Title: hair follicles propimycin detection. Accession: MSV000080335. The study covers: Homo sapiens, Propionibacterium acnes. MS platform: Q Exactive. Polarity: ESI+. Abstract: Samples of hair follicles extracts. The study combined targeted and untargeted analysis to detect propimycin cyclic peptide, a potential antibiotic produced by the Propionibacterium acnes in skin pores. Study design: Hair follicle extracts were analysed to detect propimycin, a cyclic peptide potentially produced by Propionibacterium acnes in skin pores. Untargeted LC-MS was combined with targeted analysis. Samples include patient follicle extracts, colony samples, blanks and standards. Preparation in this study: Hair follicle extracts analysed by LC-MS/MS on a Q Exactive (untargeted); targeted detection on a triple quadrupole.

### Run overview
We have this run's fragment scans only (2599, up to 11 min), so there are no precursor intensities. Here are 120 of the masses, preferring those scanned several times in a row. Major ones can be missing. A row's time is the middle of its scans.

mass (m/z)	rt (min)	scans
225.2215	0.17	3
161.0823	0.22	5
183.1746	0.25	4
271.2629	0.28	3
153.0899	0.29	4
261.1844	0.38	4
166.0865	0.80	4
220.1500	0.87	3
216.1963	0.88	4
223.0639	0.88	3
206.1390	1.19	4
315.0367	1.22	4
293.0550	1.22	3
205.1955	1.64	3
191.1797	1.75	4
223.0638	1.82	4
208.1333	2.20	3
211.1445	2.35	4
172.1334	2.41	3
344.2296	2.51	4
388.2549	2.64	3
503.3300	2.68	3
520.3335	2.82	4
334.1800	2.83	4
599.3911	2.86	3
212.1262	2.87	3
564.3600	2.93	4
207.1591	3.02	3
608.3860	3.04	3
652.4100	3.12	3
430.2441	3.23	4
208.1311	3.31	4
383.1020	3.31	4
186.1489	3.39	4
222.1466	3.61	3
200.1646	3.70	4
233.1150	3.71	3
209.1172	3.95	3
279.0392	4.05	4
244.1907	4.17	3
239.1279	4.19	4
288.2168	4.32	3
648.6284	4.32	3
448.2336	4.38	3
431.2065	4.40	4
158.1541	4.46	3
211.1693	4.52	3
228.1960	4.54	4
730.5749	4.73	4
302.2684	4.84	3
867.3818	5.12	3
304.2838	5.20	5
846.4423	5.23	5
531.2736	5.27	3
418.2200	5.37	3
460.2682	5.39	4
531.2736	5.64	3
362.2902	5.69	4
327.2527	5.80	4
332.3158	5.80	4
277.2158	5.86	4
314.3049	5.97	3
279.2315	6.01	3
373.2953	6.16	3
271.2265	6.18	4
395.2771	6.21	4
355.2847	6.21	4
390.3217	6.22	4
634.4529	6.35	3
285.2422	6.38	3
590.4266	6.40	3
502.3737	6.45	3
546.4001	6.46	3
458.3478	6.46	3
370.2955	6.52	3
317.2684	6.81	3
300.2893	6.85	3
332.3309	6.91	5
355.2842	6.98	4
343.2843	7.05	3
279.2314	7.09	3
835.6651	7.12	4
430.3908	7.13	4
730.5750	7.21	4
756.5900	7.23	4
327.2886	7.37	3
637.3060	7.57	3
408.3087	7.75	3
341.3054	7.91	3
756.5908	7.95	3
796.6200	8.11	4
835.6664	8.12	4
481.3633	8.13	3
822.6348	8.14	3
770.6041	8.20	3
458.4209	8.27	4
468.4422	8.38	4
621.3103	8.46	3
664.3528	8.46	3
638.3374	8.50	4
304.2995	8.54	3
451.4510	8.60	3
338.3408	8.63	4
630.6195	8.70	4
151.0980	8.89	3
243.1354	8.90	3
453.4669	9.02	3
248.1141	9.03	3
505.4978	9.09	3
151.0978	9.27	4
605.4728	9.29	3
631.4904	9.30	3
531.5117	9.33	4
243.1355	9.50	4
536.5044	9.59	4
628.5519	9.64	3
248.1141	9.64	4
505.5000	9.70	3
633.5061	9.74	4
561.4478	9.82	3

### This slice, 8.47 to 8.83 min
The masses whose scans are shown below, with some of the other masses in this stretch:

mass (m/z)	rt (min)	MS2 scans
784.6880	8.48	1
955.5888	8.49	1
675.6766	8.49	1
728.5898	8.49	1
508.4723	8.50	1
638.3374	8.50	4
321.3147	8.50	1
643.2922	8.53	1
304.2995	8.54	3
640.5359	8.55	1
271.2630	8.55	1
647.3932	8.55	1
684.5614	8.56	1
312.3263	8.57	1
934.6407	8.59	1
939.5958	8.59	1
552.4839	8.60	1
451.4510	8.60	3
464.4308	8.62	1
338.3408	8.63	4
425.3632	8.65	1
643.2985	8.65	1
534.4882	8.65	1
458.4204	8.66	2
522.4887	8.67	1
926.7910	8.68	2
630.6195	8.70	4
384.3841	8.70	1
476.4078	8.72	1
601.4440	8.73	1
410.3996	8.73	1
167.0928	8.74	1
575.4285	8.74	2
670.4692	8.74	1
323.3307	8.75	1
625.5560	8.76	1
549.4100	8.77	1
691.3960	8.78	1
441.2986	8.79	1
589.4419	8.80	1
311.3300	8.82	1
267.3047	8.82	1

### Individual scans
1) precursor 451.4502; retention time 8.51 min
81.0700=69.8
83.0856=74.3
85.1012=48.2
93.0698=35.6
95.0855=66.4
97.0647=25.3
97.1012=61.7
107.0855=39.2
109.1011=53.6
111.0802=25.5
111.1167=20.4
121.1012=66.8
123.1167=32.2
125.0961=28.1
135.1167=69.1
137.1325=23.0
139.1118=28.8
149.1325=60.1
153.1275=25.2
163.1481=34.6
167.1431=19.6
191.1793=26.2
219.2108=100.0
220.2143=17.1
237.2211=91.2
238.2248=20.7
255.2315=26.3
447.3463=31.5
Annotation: Tentative composition C30H59O2+.
Annotated peaks:
  m/z 255.2315 C16H31O2+
  m/z 237.2211 C16H29O+
  m/z 219.2108 C16H27+
  m/z 191.1793 C14H23+
  m/z 167.1431 C11H19O+
  m/z 163.1481 C12H19+
  m/z 153.1275 C10H17O+
  m/z 149.1325 C11H17+
  m/z 139.1118 C9H15O+
  m/z 137.1325 C10H17+
  m/z 125.0961 C8H13O+
  m/z 111.1167 C8H15+
  m/z 111.0802 C7H11O+
  m/z 109.1011 C8H13+
  m/z 107.0855 C8H11+
  m/z 97.1012 C7H13+
  m/z 97.0647 C6H9O+
  m/z 95.0855 C7H11+
  m/z 93.0698 C7H9+
  m/z 85.1012 C6H13+
  m/z 83.0856 C6H11+
  m/z 81.0700 C6H9+

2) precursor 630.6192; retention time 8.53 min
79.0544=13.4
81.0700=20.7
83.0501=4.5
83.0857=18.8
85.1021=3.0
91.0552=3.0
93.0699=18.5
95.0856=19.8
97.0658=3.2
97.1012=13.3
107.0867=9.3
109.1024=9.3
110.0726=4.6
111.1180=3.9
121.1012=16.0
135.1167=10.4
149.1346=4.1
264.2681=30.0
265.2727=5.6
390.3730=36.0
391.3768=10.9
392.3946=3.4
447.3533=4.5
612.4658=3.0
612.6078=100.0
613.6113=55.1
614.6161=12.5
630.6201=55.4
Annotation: [M+H-H2O]+ of Cer 18:1;O2/24:1, C42H81NO3 (rule-based lipid annotation).
Annotated peaks:
  m/z 630.6201 C42H80NO2+ (precursor)
  m/z 612.6078 C42H78NO+ (loss of H2O)
  m/z 390.3730 C26H48NO+
  m/z 264.2681 C18H34N+
  m/z 97.1012 C7H13+
  m/z 95.0856 C7H11+
  m/z 93.0699 C7H9+
  m/z 83.0857 C6H11+
  m/z 83.0501 C5H7O+
  m/z 81.0700 C6H9+
  m/z 79.0544 C6H7+

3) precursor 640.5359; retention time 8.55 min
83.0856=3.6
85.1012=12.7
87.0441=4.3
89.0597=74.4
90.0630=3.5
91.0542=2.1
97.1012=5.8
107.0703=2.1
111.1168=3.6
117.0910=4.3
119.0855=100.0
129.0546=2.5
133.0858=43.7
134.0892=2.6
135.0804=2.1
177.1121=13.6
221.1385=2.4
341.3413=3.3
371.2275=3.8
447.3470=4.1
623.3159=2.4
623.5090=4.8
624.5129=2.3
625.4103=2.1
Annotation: Tentatively CCCCCCCCCCCCCCCCCCOCCOCCOCCOCCOCCOCCOCCOCCO or a related isomer (C34H70O9, [M+NH4]+). Likely class: Organooxygen compounds.
Annotated peaks:
  m/z 623.5090 C34H71O9+ (loss of NH3)
  m/z 119.0855 C9H11+
  m/z 117.0910 C6H13O2+
  m/z 97.1012 C7H13+
  m/z 87.0441 C4H7O2+
  m/z 85.1012 C6H13+

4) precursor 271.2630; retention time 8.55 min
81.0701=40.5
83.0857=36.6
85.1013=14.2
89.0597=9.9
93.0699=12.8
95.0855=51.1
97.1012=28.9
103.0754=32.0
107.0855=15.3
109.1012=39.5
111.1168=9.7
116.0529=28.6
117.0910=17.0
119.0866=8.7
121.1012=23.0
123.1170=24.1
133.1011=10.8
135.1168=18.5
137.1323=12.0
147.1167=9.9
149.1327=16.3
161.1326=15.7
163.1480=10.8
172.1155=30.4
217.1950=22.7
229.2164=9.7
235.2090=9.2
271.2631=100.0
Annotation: C17H35O2+; most likely C17H34O2 as [M+H]+. No structure assigned. Likely class: Fatty Acyls.
Annotated peaks:
  m/z 271.2631 C17H35O2+ (precursor)
  m/z 229.2164 C14H29O2+ (loss of C3H6)
  m/z 149.1327 C11H17+
  m/z 137.1323 C10H17+
  m/z 117.0910 C6H13O2+
  m/z 111.1168 C8H15+
  m/z 109.1012 C8H13+
  m/z 107.0855 C8H11+
  m/z 103.0754 C5H11O2+
  m/z 97.1012 C7H13+
  m/z 95.0855 C7H11+
  m/z 93.0699 C7H9+
  m/z 85.1013 C6H13+
  m/z 83.0857 C6H11+
  m/z 81.0701 C6H9+

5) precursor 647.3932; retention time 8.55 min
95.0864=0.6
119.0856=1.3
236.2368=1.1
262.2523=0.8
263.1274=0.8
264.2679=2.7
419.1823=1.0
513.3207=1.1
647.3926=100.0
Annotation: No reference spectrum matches. No confident formula. By mass alone: 119.0856 C9H11+, 95.0864 C7H11+.

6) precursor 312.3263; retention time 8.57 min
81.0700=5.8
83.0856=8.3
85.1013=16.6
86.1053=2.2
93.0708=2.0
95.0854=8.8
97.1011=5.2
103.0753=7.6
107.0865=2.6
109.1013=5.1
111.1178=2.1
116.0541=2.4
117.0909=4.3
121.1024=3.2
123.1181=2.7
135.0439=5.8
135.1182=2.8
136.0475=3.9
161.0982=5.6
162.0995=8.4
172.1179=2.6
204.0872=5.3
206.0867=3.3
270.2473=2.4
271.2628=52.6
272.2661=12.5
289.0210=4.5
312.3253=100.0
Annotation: Tentative composition C20H42NO+. This spectrum alone may not be enough to confirm it.

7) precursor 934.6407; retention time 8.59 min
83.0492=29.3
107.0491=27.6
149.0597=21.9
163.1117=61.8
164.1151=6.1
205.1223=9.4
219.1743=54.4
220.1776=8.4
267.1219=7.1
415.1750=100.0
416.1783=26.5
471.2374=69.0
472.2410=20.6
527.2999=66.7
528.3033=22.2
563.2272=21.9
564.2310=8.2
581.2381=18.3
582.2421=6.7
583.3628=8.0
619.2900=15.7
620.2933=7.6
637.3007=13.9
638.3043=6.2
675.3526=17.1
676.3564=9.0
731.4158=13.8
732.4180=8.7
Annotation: Likely CC(C)(C)c1cc(CCC(=O)OCC(CO)(COC(=O)CCc2cc(C(C)(C)C)c(O)c(C(C)(C)C)c2)COC(=O)CCc2cc(C(C)(C)C)c(O)c(C(C)(C)C)c2)cc(C(C)(C)C)c1O (C56H84O10, [M+NH4]+).
Annotated peaks:
  m/z 637.3007 C36H45O10+
  m/z 583.3628 C35H51O7+
  m/z 581.2381 C32H37O10+
  m/z 527.2999 C31H43O7+
  m/z 471.2374 C27H35O7+
  m/z 415.1750 C23H27O7+
  m/z 267.1219 C14H19O5+
  m/z 219.1743 C15H23O+ (*Cc1cc(C(C)(C)C)c(O)c(C(C)(C)C)c1)
  m/z 205.1223 C13H17O2+
  m/z 163.1117 C11H15O+
  m/z 149.0597 C9H9O2+
  m/z 107.0491 C7H7O+ hydroxybenzyl
  m/z 83.0492 C5H7O+
Candidates for C56H84O10 [M+NH4]+, with the chance of each:
  0.75 CC(C)(C)c1cc(CCC(=O)OCC(CO)(COC(=O)CCc2cc(C(C)(C)C)c(O)c(C(C)(C)C)c2)COC(=O)CCc2cc(C(C)(C)C)c(O)c(C(C)(C)C)c2)cc(C(C)(C)C)c1O
  0.25 other

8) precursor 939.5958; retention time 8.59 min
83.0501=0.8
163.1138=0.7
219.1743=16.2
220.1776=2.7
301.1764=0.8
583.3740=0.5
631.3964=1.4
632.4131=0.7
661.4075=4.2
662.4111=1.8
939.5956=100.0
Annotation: Elutes with scan 7, and together they fit one molecule, C56H84O10, as [M+NH4]+ there and [M+Na]+ here. Tentatively CC(C)(C)c1cc(CCC(=O)OCC(CO)(COC(=O)CCc2cc(C(C)(C)C)c(O)c(C(C)(C)C)c2)COC(=O)CCc2cc(C(C)(C)C)c(O)c(C(C)(C)C)c2)cc(C(C)(C)C)c1O (C56H84O10, [M+Na]+).
Annotated peaks:
  m/z 939.5956 C56H84NaO10+ (precursor)
  m/z 301.1764 C17H26NaO3+
  m/z 219.1743 C15H23O+
  m/z 83.0501 C5H7O+
Candidates for C56H84O10 [M+Na]+, with the chance of each:
  0.68 CC(C)(C)c1cc(CCC(=O)OCC(CO)(COC(=O)CCc2cc(C(C)(C)C)c(O)c(C(C)(C)C)c2)COC(=O)CCc2cc(C(C)(C)C)c(O)c(C(C)(C)C)c2)cc(C(C)(C)C)c1O
  0.32 other

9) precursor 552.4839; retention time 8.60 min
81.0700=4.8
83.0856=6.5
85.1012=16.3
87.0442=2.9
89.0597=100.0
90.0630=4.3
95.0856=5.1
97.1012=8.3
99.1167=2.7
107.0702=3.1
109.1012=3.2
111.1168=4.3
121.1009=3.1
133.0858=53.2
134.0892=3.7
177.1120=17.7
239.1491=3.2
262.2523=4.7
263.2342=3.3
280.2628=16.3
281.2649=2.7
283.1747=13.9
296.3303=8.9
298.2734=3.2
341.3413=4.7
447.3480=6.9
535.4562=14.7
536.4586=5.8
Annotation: Tentatively CCCCCCCCCCCCCCCCCCOCCOCCOCCOCCOCCOCCO or a related isomer (C30H62O7, [M+NH4]+). Likely class: Organooxygen compounds.
Annotated peaks:
  m/z 535.4562 C30H63O7+ (loss of NH3)
  m/z 296.3303 C20H42N+
  m/z 283.1747 C12H27O7+
  m/z 280.2628 C18H34NO+
  m/z 262.2523 C18H32N+
  m/z 111.1168 C8H15+
  m/z 97.1012 C7H13+
  m/z 95.0856 C7H11+
  m/z 85.1012 C6H13+
  m/z 83.0856 C6H11+
  m/z 81.0700 C6H9+

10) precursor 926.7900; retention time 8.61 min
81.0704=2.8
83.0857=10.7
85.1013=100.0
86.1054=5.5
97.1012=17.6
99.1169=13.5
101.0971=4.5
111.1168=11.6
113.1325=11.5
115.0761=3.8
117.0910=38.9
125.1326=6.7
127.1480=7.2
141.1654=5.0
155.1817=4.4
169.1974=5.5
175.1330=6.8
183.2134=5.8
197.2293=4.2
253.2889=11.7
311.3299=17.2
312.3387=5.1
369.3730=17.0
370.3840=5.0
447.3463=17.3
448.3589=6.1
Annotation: Tentative composition C51H108NO12+.
Annotated peaks:
  m/z 448.3589 C31H46NO+
  m/z 447.3463 C28H47O4+
  m/z 369.3730 C24H49O2+
  m/z 311.3299 C21H43O+
  m/z 253.2889 C18H37+
  m/z 175.1330 C9H19O3+
  m/z 127.1480 C9H19+
  m/z 125.1326 C9H17+
  m/z 117.0910 C6H13O2+
  m/z 113.1325 C8H17+
  m/z 111.1168 C8H15+
  m/z 99.1169 C7H15+
  m/z 97.1012 C7H13+
  m/z 85.1013 C6H13+
  m/z 83.0857 C6H11+
Candidates for C51H104O12 [M+NH4]+, with the chance of each:
  0.16 CCCCCCCCCCCCCCCCCCOCC(C)OCC(C)OCC(C)OCC(C)OCC(C)OCC(C)OCC(C)OCC(C)OCC(C)OCC(C)OCC(C)O (in silico)
  0.84 other

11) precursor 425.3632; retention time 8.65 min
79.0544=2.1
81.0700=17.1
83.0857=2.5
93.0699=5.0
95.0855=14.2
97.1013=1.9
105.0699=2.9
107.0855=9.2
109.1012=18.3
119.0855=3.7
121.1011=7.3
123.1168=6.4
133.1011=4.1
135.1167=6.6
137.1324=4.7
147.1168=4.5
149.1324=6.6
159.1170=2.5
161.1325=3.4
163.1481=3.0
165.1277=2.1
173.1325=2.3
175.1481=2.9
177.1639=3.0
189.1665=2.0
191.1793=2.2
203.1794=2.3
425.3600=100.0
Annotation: C24H50NaO4+; most likely C24H50O4 as [M+Na]+. No structure assigned.
Annotated peaks:
  m/z 425.3600 C24H50NaO4+ (precursor)
  m/z 203.1794 C15H23+
  m/z 191.1793 C14H23+
  m/z 177.1639 C13H21+
  m/z 175.1481 C13H19+
  m/z 165.1277 C11H17O+
  m/z 163.1481 C12H19+
  m/z 161.1325 C12H17+
  m/z 149.1324 C11H17+
  m/z 147.1168 C11H15+
  m/z 137.1324 C10H17+
  m/z 133.1011 C10H13+
  m/z 119.0855 C9H11+
  m/z 109.1012 C8H13+
  m/z 107.0855 C8H11+
  m/z 105.0699 C8H9+
  m/z 97.1013 C7H13+
  m/z 95.0855 C7H11+
  m/z 93.0699 C7H9+
  m/z 83.0857 C6H11+
  m/z 81.0700 C6H9+
  m/z 79.0544 C6H7+

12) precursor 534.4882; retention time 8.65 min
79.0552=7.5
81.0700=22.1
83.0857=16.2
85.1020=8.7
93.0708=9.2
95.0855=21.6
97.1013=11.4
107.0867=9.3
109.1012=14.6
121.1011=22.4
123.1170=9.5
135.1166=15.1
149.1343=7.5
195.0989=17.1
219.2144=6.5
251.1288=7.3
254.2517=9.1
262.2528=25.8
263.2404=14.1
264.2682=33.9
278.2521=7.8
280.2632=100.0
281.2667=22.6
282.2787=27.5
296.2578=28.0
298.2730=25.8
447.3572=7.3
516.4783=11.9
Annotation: Lipid: Cer 34:3;O2 (C34H63NO3, [M+H]+).
Annotated peaks:
  m/z 516.4783 C34H62NO2+ (loss of H2O)
  m/z 298.2730 C18H36NO2+
  m/z 296.2578 C18H34NO2+
  m/z 282.2787 C18H36NO+
  m/z 280.2632 C18H34NO+
  m/z 264.2682 C18H34N+
  m/z 262.2528 C18H32N+
  m/z 109.1012 C8H13+
  m/z 97.1013 C7H13+
  m/z 95.0855 C7H11+
  m/z 93.0708 C7H9+
  m/z 85.1020 C6H13+
  m/z 83.0857 C6H11+
  m/z 81.0700 C6H9+
  m/z 79.0552 C6H7+

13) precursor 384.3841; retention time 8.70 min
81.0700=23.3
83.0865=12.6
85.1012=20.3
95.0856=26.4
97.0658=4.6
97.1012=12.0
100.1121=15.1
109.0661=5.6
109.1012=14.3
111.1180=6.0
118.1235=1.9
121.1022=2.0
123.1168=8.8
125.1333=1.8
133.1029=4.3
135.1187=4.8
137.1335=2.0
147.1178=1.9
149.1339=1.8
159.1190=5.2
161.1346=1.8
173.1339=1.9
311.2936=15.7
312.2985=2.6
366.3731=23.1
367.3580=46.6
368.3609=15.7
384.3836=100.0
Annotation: C24H50NO2+; most likely C24H49NO2 as [M+H]+. No structure assigned.
Annotated peaks:
  m/z 384.3836 C24H50NO2+ (precursor)
  m/z 367.3580 C24H47O2+ (loss of NH3)
  m/z 366.3731 C24H48NO+ (loss of H2O)
  m/z 311.2936 C20H39O2+ (loss of C4H11N)
  m/z 147.1178 C11H15+
  m/z 118.1235 C6H16NO+
  m/z 109.1012 C8H13+
  m/z 100.1121 C6H14N+
  m/z 97.1012 C7H13+
  m/z 97.0658 C6H9O+
  m/z 95.0856 C7H11+
  m/z 85.1012 C6H13+
  m/z 83.0865 C6H11+
  m/z 81.0700 C6H9+
Candidates for C24H49NO2 [M+H]+, with the chance of each:
  0.25 NAE 22:0, CCCCCCCCCCCCCCCCCCCCCC(=O)NCCO
  0.75 other

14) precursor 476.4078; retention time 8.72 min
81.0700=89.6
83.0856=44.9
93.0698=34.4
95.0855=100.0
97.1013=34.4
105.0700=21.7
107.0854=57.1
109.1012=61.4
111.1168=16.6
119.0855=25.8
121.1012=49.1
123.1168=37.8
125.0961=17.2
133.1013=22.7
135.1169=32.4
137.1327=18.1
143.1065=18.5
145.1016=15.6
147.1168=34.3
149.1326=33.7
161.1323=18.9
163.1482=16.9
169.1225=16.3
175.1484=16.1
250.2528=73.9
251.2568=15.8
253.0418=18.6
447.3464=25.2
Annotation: Composition C30H54NO3+; not identified further.
Annotated peaks:
  m/z 250.2528 C17H32N+
  m/z 175.1484 C13H19+
  m/z 169.1225 C10H17O2+
  m/z 163.1482 C12H19+
  m/z 161.1323 C12H17+
  m/z 149.1326 C11H17+
  m/z 147.1168 C11H15+
  m/z 145.1016 C11H13+
  m/z 143.1065 C8H15O2+
  m/z 137.1327 C10H17+
  m/z 133.1013 C10H13+
  m/z 125.0961 C8H13O+
  m/z 119.0855 C9H11+
  m/z 111.1168 C8H15+
  m/z 109.1012 C8H13+
  m/z 107.0854 C8H11+
  m/z 105.0700 C8H9+
  m/z 97.1013 C7H13+
  m/z 95.0855 C7H11+
  m/z 93.0698 C7H9+
  m/z 83.0856 C6H11+
  m/z 81.0700 C6H9+

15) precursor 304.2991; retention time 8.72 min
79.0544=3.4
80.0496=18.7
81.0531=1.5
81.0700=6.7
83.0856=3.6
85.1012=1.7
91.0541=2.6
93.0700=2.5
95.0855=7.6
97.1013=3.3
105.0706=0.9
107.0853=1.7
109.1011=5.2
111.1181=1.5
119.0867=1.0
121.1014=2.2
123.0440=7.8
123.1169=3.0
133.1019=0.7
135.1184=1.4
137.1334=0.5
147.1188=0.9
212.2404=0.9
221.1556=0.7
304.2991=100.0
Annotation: Composition C21H38N+; not identified further.
Annotated peaks:
  m/z 304.2991 C21H38N+ (precursor)
  m/z 109.1011 C8H13+
  m/z 107.0853 C8H11+
  m/z 105.0706 C8H9+
  m/z 97.1013 C7H13+
  m/z 95.0855 C7H11+
  m/z 93.0700 C7H9+
  m/z 91.0541 C7H7+
  m/z 85.1012 C6H13+
  m/z 83.0856 C6H11+
  m/z 81.0700 C6H9+
  m/z 80.0496 C5H6N+
  m/z 79.0544 C6H7+

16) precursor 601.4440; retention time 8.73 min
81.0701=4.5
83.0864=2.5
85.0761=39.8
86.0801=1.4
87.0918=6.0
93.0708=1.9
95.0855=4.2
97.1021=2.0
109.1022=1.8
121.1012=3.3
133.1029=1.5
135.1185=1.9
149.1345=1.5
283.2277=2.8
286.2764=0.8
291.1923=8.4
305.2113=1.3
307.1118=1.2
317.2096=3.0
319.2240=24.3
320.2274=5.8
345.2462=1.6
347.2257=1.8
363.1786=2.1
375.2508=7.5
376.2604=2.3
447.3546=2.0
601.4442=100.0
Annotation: Composition C35H62NaO6+; not identified further.

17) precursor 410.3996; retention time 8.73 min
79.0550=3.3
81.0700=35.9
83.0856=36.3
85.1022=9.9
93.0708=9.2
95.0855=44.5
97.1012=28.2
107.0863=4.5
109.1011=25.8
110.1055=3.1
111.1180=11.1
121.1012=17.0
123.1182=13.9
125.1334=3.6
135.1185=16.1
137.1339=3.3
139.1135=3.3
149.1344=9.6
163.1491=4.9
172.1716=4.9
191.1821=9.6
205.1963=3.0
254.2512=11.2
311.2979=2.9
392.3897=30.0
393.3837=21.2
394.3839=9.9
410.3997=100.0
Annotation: Tentative composition C26H52NO2+.
Annotated peaks:
  m/z 410.3997 C26H52NO2+ (precursor)
  m/z 392.3897 C26H50NO+ (loss of H2O)
  m/z 205.1963 C15H25+
  m/z 163.1491 C12H19+
  m/z 125.1334 C9H17+
  m/z 109.1011 C8H13+
  m/z 107.0863 C8H11+
  m/z 97.1012 C7H13+
  m/z 95.0855 C7H11+
  m/z 93.0708 C7H9+
  m/z 85.1022 C6H13+
  m/z 83.0856 C6H11+
  m/z 81.0700 C6H9+
  m/z 79.0550 C6H7+

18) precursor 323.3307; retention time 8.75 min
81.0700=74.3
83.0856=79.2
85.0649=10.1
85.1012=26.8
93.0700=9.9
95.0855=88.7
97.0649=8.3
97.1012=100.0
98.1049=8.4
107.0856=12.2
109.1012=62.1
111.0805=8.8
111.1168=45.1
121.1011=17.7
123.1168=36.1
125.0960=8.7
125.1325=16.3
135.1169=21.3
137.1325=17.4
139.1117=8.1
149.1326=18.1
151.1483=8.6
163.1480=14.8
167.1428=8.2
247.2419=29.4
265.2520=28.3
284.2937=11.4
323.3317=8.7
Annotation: Tentative composition C22H43O+.
Annotated peaks:
  m/z 323.3317 C22H43O+ (precursor)
  m/z 265.2520 C18H33O+ (loss of C4H10)
  m/z 167.1428 C11H19O+
  m/z 163.1480 C12H19+
  m/z 151.1483 C11H19+
  m/z 149.1326 C11H17+
  m/z 139.1117 C9H15O+
  m/z 137.1325 C10H17+
  m/z 125.1325 C9H17+
  m/z 125.0960 C8H13O+
  m/z 111.1168 C8H15+
  m/z 111.0805 C7H11O+
  m/z 109.1012 C8H13+
  m/z 107.0856 C8H11+
  m/z 97.1012 C7H13+
  m/z 97.0649 C6H9O+
  m/z 95.0855 C7H11+
  m/z 93.0700 C7H9+
  m/z 85.1012 C6H13+
  m/z 85.0649 C5H9O+
  m/z 83.0856 C6H11+
  m/z 81.0700 C6H9+

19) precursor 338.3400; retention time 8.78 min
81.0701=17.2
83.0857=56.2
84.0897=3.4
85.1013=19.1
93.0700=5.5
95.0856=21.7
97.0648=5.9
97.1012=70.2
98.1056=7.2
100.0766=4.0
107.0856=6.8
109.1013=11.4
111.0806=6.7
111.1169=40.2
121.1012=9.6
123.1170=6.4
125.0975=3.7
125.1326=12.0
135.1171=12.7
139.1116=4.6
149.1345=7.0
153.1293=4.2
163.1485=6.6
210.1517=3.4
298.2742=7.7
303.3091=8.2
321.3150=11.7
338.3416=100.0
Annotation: Composition C22H44NO+; not identified further. Likely class: Fatty Acyls.
Annotated peaks:
  m/z 338.3416 C22H44NO+ (precursor)
  m/z 321.3150 C22H41O+ (loss of NH3)
  m/z 163.1485 C12H19+
  m/z 139.1116 C9H15O+
  m/z 125.1326 C9H17+
  m/z 111.1169 C8H15+
  m/z 111.0806 C7H11O+
  m/z 109.1013 C8H13+
  m/z 107.0856 C8H11+
  m/z 100.0766 C5H10NO+
  m/z 97.1012 C7H13+
  m/z 97.0648 C6H9O+
  m/z 95.0856 C7H11+
  m/z 93.0700 C7H9+
  m/z 85.1013 C6H13+
  m/z 83.0857 C6H11+
  m/z 81.0701 C6H9+

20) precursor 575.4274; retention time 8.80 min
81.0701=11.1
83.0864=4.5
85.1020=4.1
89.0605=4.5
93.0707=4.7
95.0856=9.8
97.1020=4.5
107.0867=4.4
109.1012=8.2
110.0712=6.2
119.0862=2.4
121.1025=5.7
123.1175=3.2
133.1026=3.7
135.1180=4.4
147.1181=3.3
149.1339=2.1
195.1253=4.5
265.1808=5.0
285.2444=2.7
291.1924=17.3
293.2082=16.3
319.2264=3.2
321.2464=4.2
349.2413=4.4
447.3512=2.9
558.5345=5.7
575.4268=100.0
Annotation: Tentative composition C33H60NaO6+.
Annotated peaks:
  m/z 575.4268 C33H60NaO6+ (precursor)
  m/z 293.2082 C16H30NaO3+
  m/z 291.1924 C16H28NaO3+
  m/z 265.1808 C16H25O3+
  m/z 119.0862 C9H11+
  m/z 109.1012 C8H13+
  m/z 97.1020 C7H13+
  m/z 95.0856 C7H11+
  m/z 93.0707 C7H9+
  m/z 85.1020 C6H13+
  m/z 83.0864 C6H11+
  m/z 81.0701 C6H9+

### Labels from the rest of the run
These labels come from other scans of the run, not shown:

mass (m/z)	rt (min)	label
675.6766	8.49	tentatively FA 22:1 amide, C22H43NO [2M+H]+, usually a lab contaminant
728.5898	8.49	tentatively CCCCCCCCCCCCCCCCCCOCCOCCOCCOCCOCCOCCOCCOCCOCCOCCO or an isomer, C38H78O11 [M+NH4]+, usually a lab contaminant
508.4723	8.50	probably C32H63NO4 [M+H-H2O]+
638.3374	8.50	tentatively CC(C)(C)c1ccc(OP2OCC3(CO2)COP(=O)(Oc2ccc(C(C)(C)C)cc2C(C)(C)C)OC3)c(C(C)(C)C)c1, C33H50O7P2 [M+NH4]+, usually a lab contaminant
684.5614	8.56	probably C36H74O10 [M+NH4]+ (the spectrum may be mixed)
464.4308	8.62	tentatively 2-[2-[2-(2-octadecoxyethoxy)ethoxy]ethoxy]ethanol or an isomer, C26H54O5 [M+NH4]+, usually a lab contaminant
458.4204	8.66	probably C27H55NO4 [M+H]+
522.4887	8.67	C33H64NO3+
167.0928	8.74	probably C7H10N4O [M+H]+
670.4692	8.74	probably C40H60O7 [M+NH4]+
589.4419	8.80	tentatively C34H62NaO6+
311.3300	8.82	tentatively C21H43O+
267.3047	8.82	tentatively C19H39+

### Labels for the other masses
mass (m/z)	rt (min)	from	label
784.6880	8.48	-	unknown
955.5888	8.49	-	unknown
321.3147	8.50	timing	probably [M+H-NH3]+ of the molecule that gives 675.6766 (tentatively FA 22:1 amide), usually a lab contaminant
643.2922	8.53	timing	probably [M+Na]+ of the molecule that gives 638.3374 (C33H50O7P2), usually a lab contaminant
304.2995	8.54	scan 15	C21H38N+
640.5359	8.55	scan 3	tentatively CCCCCCCCCCCCCCCCCCOCCOCCOCCOCCOCCOCCOCCOCCO or an isomer, C34H70O9 [M+NH4]+, usually a lab contaminant
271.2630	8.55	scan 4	probably C17H34O2 [M+H]+
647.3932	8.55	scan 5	unknown
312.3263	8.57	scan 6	tentatively C20H42NO+
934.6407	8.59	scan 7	likely CC(C)(C)c1cc(CCC(=O)OCC(CO)(COC(=O)CCc2cc(C(C)(C)C)c(O)c(C(C)(C)C)c2)COC(=O)CCc2cc(C(C)(C)C)c(O)c(C(C)(C)C)c2)cc(C(C)(C)C)c1O, C56H84O10 [M+NH4]+, usually a lab contaminant
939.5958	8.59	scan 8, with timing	probably [M+Na]+ of the molecule that gives 934.6407 (C56H84O10), usually a lab contaminant
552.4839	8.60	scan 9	tentatively CCCCCCCCCCCCCCCCCCOCCOCCOCCOCCOCCOCCO or an isomer, C30H62O7 [M+NH4]+, usually a lab contaminant
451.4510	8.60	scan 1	tentatively C30H59O2+
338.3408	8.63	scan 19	C22H44NO+
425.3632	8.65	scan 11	probably C24H50O4 [M+Na]+
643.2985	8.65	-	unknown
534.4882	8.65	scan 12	Cer 34:3;O2, C34H63NO3 [M+H]+
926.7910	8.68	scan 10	tentatively C51H108NO12+
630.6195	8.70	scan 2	Cer 18:1;O2/24:1, C42H81NO3 [M+H-H2O]+
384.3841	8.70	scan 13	probably C24H49NO2 [M+H]+
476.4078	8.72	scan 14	C30H54NO3+
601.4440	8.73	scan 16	probably C35H62NaO6+
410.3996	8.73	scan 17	tentatively C26H52NO2+
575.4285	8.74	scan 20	tentatively C33H60NaO6+
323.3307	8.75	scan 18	tentatively C22H43O+
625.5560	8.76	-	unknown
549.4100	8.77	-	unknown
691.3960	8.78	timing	probably [M+K]+ of the molecule that gives 670.4692 (C40H60O7)
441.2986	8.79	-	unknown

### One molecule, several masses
- At 8.49 min, 2 masses probably come from one molecule, tentatively FA 22:1 amide (C22H43NO), usually a lab contaminant: 675.6766 [2M+H]+ and 321.3147 [M+H-NH3]+.
- At 8.50 min, 2 masses probably come from one molecule, tentatively CC(C)(C)c1ccc(OP2OCC3(CO2)COP(=O)(Oc2ccc(C(C)(C)C)cc2C(C)(C)C)OC3)c(C(C)(C)C)c1 (C33H50O7P2), usually a lab contaminant: 638.3374 [M+NH4]+ and 643.2922 [M+Na]+.
- At 8.59 min, 2 masses probably come from one molecule, likely CC(C)(C)c1cc(CCC(=O)OCC(CO)(COC(=O)CCc2cc(C(C)(C)C)c(O)c(C(C)(C)C)c2)COC(=O)CCc2cc(C(C)(C)C)c(O)c(C(C)(C)C)c2)cc(C(C)(C)C)c1O (C56H84O10), usually a lab contaminant: 934.6407 [M+NH4]+ and 939.5958 [M+Na]+.
- At 8.74 min, 2 masses probably come from one molecule, C40H60O7: 670.4692 [M+NH4]+ and 691.3960 [M+K]+.